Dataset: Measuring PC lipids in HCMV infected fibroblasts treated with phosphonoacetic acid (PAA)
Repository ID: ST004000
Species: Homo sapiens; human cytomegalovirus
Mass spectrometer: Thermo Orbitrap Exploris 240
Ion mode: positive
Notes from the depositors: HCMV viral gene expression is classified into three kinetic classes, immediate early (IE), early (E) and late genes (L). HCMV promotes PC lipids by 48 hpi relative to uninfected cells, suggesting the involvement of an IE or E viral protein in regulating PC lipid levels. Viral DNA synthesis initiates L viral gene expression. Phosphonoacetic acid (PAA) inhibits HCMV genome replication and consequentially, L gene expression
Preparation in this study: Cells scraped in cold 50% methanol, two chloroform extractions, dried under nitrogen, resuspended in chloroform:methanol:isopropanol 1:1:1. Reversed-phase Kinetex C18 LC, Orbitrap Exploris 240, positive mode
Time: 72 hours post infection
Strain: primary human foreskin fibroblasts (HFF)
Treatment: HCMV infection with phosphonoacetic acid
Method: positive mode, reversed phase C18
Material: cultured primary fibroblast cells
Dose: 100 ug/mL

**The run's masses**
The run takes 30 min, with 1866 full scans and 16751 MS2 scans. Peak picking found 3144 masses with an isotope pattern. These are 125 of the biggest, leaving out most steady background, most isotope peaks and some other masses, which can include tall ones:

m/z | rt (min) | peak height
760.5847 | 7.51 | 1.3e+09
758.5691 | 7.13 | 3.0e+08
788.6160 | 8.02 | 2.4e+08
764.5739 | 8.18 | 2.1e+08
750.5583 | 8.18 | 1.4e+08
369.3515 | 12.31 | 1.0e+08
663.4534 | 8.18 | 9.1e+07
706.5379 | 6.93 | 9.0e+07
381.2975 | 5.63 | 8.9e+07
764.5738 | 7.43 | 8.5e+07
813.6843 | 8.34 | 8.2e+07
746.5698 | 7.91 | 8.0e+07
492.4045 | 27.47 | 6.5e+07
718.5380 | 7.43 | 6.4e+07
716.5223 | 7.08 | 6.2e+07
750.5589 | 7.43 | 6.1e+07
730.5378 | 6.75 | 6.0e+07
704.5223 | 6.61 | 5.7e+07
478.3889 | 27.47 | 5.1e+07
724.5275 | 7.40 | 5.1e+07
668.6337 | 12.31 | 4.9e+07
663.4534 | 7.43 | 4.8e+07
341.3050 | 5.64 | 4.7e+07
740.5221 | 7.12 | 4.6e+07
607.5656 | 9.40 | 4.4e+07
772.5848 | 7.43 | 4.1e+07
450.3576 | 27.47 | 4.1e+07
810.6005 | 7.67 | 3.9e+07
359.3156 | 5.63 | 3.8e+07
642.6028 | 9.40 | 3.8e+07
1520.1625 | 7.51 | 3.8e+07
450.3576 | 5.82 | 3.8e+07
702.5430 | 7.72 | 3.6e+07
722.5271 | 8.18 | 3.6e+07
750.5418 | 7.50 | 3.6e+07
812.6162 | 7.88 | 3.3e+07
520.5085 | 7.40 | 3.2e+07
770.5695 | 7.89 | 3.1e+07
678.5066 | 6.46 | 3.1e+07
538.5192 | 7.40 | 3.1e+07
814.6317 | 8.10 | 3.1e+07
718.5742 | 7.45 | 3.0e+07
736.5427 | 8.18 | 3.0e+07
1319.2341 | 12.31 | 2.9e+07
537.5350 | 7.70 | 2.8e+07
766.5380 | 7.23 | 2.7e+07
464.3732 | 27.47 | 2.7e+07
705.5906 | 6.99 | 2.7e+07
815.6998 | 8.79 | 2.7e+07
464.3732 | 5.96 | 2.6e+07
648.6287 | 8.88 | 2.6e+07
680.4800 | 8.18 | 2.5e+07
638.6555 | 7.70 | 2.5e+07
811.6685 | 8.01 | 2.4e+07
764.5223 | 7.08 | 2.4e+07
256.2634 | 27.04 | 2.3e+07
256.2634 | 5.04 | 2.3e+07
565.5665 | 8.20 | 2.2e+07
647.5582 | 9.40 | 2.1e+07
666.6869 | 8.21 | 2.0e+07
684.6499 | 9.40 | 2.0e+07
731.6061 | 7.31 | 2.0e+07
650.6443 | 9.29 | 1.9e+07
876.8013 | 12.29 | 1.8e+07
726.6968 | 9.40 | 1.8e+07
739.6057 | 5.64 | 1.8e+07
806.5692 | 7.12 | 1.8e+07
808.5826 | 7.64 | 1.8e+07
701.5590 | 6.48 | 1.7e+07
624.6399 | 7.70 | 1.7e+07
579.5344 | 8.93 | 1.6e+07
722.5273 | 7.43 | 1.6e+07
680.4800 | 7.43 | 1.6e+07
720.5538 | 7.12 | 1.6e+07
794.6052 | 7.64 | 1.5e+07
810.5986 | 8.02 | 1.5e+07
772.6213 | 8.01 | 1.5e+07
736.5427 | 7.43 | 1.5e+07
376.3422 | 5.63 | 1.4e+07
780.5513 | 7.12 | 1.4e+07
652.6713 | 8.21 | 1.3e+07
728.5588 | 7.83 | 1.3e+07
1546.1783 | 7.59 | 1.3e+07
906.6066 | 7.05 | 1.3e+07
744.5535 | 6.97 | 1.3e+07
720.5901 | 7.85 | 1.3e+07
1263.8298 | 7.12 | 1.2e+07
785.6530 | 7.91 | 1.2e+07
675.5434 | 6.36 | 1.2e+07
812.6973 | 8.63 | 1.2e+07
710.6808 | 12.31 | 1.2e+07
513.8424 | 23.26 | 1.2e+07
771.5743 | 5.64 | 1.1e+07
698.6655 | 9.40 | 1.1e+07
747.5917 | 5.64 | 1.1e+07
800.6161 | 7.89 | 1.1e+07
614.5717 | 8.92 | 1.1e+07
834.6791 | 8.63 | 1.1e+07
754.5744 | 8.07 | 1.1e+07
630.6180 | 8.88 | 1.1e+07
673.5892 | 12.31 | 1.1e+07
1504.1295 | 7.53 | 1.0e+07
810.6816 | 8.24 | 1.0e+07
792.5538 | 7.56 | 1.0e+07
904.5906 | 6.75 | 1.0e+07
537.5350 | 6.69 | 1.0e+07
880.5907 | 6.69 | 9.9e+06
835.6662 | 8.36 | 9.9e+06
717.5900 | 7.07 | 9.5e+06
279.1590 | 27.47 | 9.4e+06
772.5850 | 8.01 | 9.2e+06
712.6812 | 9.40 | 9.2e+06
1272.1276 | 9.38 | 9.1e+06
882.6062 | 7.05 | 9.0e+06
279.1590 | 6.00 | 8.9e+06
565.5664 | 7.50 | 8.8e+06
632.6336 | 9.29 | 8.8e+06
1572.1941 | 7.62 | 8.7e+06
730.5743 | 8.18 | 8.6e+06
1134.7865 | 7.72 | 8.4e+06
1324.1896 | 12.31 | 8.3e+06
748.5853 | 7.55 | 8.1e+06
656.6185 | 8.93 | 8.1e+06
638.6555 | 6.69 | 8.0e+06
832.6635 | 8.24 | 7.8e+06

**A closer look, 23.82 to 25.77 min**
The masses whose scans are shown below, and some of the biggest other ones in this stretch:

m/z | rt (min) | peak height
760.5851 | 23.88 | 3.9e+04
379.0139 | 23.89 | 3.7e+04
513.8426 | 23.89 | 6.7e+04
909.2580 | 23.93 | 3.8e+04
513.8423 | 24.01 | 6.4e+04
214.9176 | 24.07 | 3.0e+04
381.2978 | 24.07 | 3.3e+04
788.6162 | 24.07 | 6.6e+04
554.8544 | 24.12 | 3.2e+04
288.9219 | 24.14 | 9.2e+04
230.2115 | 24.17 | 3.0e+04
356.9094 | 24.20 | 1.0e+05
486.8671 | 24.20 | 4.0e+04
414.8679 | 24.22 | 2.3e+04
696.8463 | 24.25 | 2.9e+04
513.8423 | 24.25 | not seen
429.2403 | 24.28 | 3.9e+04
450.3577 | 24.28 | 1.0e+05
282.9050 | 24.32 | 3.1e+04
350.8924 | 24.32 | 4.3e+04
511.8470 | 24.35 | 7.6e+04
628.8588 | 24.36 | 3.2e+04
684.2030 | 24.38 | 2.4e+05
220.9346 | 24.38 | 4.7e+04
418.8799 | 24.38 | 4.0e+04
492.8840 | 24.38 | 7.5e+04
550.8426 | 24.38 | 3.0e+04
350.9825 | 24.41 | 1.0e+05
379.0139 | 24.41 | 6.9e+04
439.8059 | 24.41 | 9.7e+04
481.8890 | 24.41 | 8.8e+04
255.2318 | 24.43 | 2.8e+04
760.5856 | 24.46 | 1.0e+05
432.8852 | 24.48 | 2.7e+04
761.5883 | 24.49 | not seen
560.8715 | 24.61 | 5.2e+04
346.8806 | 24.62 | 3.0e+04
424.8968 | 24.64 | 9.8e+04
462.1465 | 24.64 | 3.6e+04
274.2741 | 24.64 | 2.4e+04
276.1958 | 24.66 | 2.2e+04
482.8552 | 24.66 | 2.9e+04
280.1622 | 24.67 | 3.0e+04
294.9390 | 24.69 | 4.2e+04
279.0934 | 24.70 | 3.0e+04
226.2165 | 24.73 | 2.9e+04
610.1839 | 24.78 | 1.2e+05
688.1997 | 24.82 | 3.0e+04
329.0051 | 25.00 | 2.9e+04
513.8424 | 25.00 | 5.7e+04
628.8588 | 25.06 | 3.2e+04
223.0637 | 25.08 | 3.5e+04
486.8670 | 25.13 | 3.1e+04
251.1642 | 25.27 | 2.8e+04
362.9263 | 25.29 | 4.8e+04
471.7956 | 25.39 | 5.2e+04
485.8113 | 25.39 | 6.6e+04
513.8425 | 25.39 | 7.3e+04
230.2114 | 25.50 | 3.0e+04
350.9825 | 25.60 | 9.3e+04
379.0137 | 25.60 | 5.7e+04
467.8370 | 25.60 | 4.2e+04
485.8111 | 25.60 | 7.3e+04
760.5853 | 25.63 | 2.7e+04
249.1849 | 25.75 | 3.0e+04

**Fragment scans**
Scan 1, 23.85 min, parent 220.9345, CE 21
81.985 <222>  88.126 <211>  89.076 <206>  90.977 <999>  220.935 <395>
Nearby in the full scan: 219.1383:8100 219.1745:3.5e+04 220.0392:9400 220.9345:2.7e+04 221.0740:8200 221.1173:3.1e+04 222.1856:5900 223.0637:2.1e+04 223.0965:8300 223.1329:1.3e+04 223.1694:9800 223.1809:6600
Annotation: Reads as inorganic or metal-containing ion. Confidence 0.65. The spectrum may be mixed.

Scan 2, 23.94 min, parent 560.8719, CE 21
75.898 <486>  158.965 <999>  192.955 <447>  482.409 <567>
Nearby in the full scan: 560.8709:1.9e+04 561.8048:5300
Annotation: Reads as inorganic or metal-containing ion. Confidence 0.65.

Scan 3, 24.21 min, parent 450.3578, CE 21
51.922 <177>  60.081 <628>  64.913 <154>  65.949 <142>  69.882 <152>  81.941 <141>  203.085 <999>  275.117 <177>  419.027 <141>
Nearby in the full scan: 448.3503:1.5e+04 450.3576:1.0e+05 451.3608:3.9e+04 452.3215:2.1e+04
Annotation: Best ion formula, uncertain: C27H48NO4+.

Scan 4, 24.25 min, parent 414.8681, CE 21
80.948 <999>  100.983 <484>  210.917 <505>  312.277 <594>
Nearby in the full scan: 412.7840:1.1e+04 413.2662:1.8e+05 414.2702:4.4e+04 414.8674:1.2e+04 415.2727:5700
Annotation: Reads as inorganic or metal-containing ion. Confidence 0.65. The spectrum may be mixed.

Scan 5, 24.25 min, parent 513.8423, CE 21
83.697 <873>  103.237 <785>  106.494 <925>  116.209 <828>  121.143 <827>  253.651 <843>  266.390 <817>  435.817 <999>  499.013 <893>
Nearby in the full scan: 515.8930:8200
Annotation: Reads as inorganic or metal-containing ion. This scan alone may not settle the call. Confidence 0.78.

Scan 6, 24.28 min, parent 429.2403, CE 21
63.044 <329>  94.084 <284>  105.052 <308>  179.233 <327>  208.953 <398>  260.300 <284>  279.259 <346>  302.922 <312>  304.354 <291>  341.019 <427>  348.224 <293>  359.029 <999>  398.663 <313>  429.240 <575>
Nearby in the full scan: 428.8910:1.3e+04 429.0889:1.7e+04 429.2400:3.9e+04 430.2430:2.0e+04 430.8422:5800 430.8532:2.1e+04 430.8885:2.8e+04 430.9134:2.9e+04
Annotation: Reads as siloxane background ion. This scan alone may not settle the call. Confidence 0.93.

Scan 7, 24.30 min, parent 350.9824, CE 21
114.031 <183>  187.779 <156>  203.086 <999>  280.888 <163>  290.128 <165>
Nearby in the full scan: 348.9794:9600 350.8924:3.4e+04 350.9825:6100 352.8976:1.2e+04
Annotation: Reads as inorganic or metal-containing ion. This scan alone may not settle the call. Confidence 0.78. The spectrum may be mixed.

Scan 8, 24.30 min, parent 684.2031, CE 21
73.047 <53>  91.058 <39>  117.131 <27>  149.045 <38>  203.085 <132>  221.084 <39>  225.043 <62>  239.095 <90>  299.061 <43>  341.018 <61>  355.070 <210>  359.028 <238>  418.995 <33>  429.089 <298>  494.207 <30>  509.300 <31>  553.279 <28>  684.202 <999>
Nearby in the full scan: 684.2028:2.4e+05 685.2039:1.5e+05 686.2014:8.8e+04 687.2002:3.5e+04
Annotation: Reads as siloxane background ion. Confidence 0.95.

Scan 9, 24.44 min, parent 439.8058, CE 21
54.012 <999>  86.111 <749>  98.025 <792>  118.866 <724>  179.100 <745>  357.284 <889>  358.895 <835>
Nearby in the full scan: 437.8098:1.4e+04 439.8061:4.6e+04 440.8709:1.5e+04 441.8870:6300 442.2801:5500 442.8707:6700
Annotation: Reads as inorganic or metal-containing ion. This scan alone may not settle the call. Confidence 0.78.

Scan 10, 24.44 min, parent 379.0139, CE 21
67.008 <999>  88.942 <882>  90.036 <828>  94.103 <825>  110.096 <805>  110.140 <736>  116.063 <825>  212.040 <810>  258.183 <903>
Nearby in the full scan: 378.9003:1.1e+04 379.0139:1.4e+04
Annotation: Reads as inorganic or metal-containing ion. This scan alone may not settle the call. Confidence 0.78.

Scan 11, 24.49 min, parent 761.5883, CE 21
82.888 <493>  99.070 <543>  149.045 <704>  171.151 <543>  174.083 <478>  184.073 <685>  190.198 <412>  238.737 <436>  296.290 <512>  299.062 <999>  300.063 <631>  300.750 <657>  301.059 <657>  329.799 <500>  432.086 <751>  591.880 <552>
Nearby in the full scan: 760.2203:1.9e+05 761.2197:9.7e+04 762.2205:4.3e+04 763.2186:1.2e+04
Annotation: Best ion formula, uncertain: C42H83NO8P+. What was isolated is the M+1 isotope of that ion.

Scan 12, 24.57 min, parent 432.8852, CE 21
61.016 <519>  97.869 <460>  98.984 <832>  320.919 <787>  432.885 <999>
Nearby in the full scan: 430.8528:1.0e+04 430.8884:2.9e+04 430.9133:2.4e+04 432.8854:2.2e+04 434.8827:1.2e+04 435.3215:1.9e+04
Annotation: Reads as inorganic or metal-containing ion. Confidence 0.65.

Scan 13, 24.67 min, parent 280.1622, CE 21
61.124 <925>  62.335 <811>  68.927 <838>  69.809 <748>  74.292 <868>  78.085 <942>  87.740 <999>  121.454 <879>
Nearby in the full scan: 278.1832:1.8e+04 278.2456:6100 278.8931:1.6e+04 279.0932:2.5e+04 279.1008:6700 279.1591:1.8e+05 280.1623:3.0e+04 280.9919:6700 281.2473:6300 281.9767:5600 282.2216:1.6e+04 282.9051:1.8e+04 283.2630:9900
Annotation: Best ion formula, uncertain: C16H23O4+. What was isolated is the M+1 isotope of that ion.

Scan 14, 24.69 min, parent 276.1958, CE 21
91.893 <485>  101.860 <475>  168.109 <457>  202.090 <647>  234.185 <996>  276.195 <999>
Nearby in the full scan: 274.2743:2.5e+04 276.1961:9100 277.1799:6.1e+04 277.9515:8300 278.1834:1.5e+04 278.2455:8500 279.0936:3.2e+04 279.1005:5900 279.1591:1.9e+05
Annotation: Best ion formula, uncertain: C17H26NO2+. Much of the strong signal is not assigned to this ion.

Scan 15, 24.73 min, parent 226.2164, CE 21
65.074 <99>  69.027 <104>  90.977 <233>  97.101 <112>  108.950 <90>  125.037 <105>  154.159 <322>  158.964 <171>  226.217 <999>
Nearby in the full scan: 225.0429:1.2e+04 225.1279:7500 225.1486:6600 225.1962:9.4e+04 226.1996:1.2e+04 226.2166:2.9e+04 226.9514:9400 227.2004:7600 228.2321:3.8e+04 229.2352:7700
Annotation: Best ion formula, uncertain: C14H28NO+. This scan alone may not settle the call.

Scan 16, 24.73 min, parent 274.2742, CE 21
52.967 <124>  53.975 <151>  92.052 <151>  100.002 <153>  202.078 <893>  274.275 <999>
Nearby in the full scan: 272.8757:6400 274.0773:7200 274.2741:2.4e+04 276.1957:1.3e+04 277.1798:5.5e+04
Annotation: Best ion formula, uncertain: C16H36NO2+. Much of the strong signal is not assigned to this ion.

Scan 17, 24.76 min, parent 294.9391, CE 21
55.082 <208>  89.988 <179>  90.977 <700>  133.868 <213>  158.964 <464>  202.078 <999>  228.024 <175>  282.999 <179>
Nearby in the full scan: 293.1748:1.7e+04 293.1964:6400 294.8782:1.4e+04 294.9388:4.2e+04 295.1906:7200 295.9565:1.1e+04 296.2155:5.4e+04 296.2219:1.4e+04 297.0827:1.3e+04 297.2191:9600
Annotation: Reads as salt cluster ion. Confidence 0.95.

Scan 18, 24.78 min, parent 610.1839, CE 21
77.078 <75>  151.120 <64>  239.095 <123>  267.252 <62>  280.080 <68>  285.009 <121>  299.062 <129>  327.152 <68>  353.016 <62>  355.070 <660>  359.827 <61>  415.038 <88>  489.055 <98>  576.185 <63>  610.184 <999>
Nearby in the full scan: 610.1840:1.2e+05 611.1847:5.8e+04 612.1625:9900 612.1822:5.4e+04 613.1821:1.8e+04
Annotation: Reads as siloxane background ion. This scan alone may not settle the call. Confidence 0.93.

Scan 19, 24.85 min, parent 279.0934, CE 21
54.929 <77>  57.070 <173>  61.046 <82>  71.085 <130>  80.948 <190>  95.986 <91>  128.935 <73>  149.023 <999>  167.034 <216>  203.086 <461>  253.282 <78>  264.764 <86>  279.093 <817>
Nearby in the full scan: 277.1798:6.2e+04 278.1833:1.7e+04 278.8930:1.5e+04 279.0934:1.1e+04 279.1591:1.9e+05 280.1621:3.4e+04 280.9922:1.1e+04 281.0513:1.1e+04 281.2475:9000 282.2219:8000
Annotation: Best ion formula, uncertain: C18H16OP+. This spectrum alone may not be enough to confirm it. The spectrum may be mixed.

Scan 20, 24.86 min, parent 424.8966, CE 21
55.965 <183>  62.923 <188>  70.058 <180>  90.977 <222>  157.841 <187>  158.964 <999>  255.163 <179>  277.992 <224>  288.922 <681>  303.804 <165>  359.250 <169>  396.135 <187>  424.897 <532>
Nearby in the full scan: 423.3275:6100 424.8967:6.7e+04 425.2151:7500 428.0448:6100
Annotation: Reads as inorganic or metal-containing ion. Confidence 0.65.

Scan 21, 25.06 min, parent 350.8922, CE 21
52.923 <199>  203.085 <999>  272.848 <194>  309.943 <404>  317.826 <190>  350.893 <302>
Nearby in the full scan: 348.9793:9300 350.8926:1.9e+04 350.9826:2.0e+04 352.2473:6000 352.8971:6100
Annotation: Reads as inorganic or metal-containing ion. Confidence 0.65. The spectrum may be mixed.

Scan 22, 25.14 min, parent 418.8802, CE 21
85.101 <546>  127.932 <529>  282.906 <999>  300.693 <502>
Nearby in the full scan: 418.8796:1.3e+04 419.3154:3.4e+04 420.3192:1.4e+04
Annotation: Reads as inorganic or metal-containing ion. Confidence 0.65. The spectrum may be mixed.

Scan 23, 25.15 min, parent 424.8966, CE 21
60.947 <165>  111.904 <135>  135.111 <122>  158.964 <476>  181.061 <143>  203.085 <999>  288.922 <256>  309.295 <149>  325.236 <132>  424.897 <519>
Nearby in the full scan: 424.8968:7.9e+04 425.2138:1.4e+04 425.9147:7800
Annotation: Reads as inorganic or metal-containing ion. This scan alone may not settle the call. Confidence 0.78.

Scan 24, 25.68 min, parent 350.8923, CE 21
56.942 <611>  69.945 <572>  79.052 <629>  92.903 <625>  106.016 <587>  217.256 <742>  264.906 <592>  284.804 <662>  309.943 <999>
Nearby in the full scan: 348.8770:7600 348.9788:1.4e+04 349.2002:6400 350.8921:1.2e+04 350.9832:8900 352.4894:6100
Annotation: Reads as inorganic or metal-containing ion. Confidence 0.65.

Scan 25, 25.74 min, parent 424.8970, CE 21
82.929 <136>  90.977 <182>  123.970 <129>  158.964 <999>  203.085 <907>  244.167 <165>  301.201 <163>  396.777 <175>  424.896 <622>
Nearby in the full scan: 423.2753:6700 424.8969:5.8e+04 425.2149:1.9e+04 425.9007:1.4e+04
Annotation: Reads as inorganic or metal-containing ion. This scan alone may not settle the call. Confidence 0.78.

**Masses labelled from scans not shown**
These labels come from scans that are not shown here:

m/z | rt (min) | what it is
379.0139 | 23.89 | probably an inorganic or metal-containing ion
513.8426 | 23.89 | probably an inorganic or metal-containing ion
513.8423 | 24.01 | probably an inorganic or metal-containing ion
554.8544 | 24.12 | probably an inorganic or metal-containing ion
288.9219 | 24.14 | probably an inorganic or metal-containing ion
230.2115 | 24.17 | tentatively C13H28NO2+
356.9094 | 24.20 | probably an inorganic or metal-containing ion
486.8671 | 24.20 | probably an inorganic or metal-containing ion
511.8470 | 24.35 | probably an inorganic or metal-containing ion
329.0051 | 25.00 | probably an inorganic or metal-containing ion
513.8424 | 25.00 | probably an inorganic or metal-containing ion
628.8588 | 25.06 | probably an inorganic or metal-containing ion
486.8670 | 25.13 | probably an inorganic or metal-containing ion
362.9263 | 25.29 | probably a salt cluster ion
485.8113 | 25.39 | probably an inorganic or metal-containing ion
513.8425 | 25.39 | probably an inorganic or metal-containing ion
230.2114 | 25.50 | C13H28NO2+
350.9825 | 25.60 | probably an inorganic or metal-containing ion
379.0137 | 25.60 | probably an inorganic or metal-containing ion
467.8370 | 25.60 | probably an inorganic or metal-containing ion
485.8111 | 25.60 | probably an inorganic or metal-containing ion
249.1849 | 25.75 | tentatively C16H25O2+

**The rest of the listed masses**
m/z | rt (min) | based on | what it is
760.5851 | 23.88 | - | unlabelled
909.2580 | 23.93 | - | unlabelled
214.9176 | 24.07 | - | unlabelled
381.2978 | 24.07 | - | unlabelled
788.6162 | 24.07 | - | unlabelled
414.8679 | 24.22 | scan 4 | probably an inorganic or metal-containing ion
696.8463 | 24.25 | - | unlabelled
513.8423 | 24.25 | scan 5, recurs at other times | probably an inorganic or metal-containing ion (not in the survey scan, so doubtful) (perhaps background, or a peak's tail)
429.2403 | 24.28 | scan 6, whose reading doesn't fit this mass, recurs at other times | unlabelled (perhaps background, or a peak's tail)
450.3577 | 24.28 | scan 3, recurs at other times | tentatively C27H48NO4+ (perhaps background, or a peak's tail)
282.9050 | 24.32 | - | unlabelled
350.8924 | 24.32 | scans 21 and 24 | probably an inorganic or metal-containing ion
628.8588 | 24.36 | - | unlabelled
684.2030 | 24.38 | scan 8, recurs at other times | probably a siloxane background ion (perhaps background, or a peak's tail)
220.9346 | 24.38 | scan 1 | probably an inorganic or metal-containing ion
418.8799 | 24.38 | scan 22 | probably an inorganic or metal-containing ion
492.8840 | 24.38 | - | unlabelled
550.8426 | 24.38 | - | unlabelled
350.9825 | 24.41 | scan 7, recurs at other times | probably an inorganic or metal-containing ion (perhaps background, or a peak's tail)
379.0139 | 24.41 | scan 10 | probably an inorganic or metal-containing ion
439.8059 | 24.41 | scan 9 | probably an inorganic or metal-containing ion
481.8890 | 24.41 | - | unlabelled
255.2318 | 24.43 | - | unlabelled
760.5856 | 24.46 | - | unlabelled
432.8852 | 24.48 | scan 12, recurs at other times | probably an inorganic or metal-containing ion (perhaps background, or a peak's tail)
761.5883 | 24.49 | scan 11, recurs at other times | perhaps an isotope peak of C42H83NO8P+ (not in the survey scan, so doubtful) (perhaps background, or a peak's tail)
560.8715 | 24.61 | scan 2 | probably an inorganic or metal-containing ion
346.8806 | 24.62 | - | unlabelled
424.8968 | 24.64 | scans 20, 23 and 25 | probably an inorganic or metal-containing ion
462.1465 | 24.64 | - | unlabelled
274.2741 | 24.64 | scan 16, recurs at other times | tentatively C16H36NO2+ (the spectrum may be mixed) (perhaps background, or a peak's tail)
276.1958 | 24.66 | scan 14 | tentatively C17H26NO2+ (the spectrum may be mixed)
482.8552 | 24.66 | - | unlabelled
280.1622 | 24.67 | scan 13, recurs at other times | perhaps an isotope peak of C16H23O4+ (perhaps background, or a peak's tail)
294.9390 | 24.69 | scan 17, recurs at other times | probably a salt cluster ion (perhaps background, or a peak's tail)
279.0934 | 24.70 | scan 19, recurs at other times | tentatively C18H16OP+ (the spectrum may be mixed) (perhaps background, or a peak's tail)
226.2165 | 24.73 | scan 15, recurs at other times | tentatively C14H28NO+ (perhaps background, or a peak's tail)
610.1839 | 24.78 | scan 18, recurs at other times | probably a siloxane background ion (perhaps background, or a peak's tail)
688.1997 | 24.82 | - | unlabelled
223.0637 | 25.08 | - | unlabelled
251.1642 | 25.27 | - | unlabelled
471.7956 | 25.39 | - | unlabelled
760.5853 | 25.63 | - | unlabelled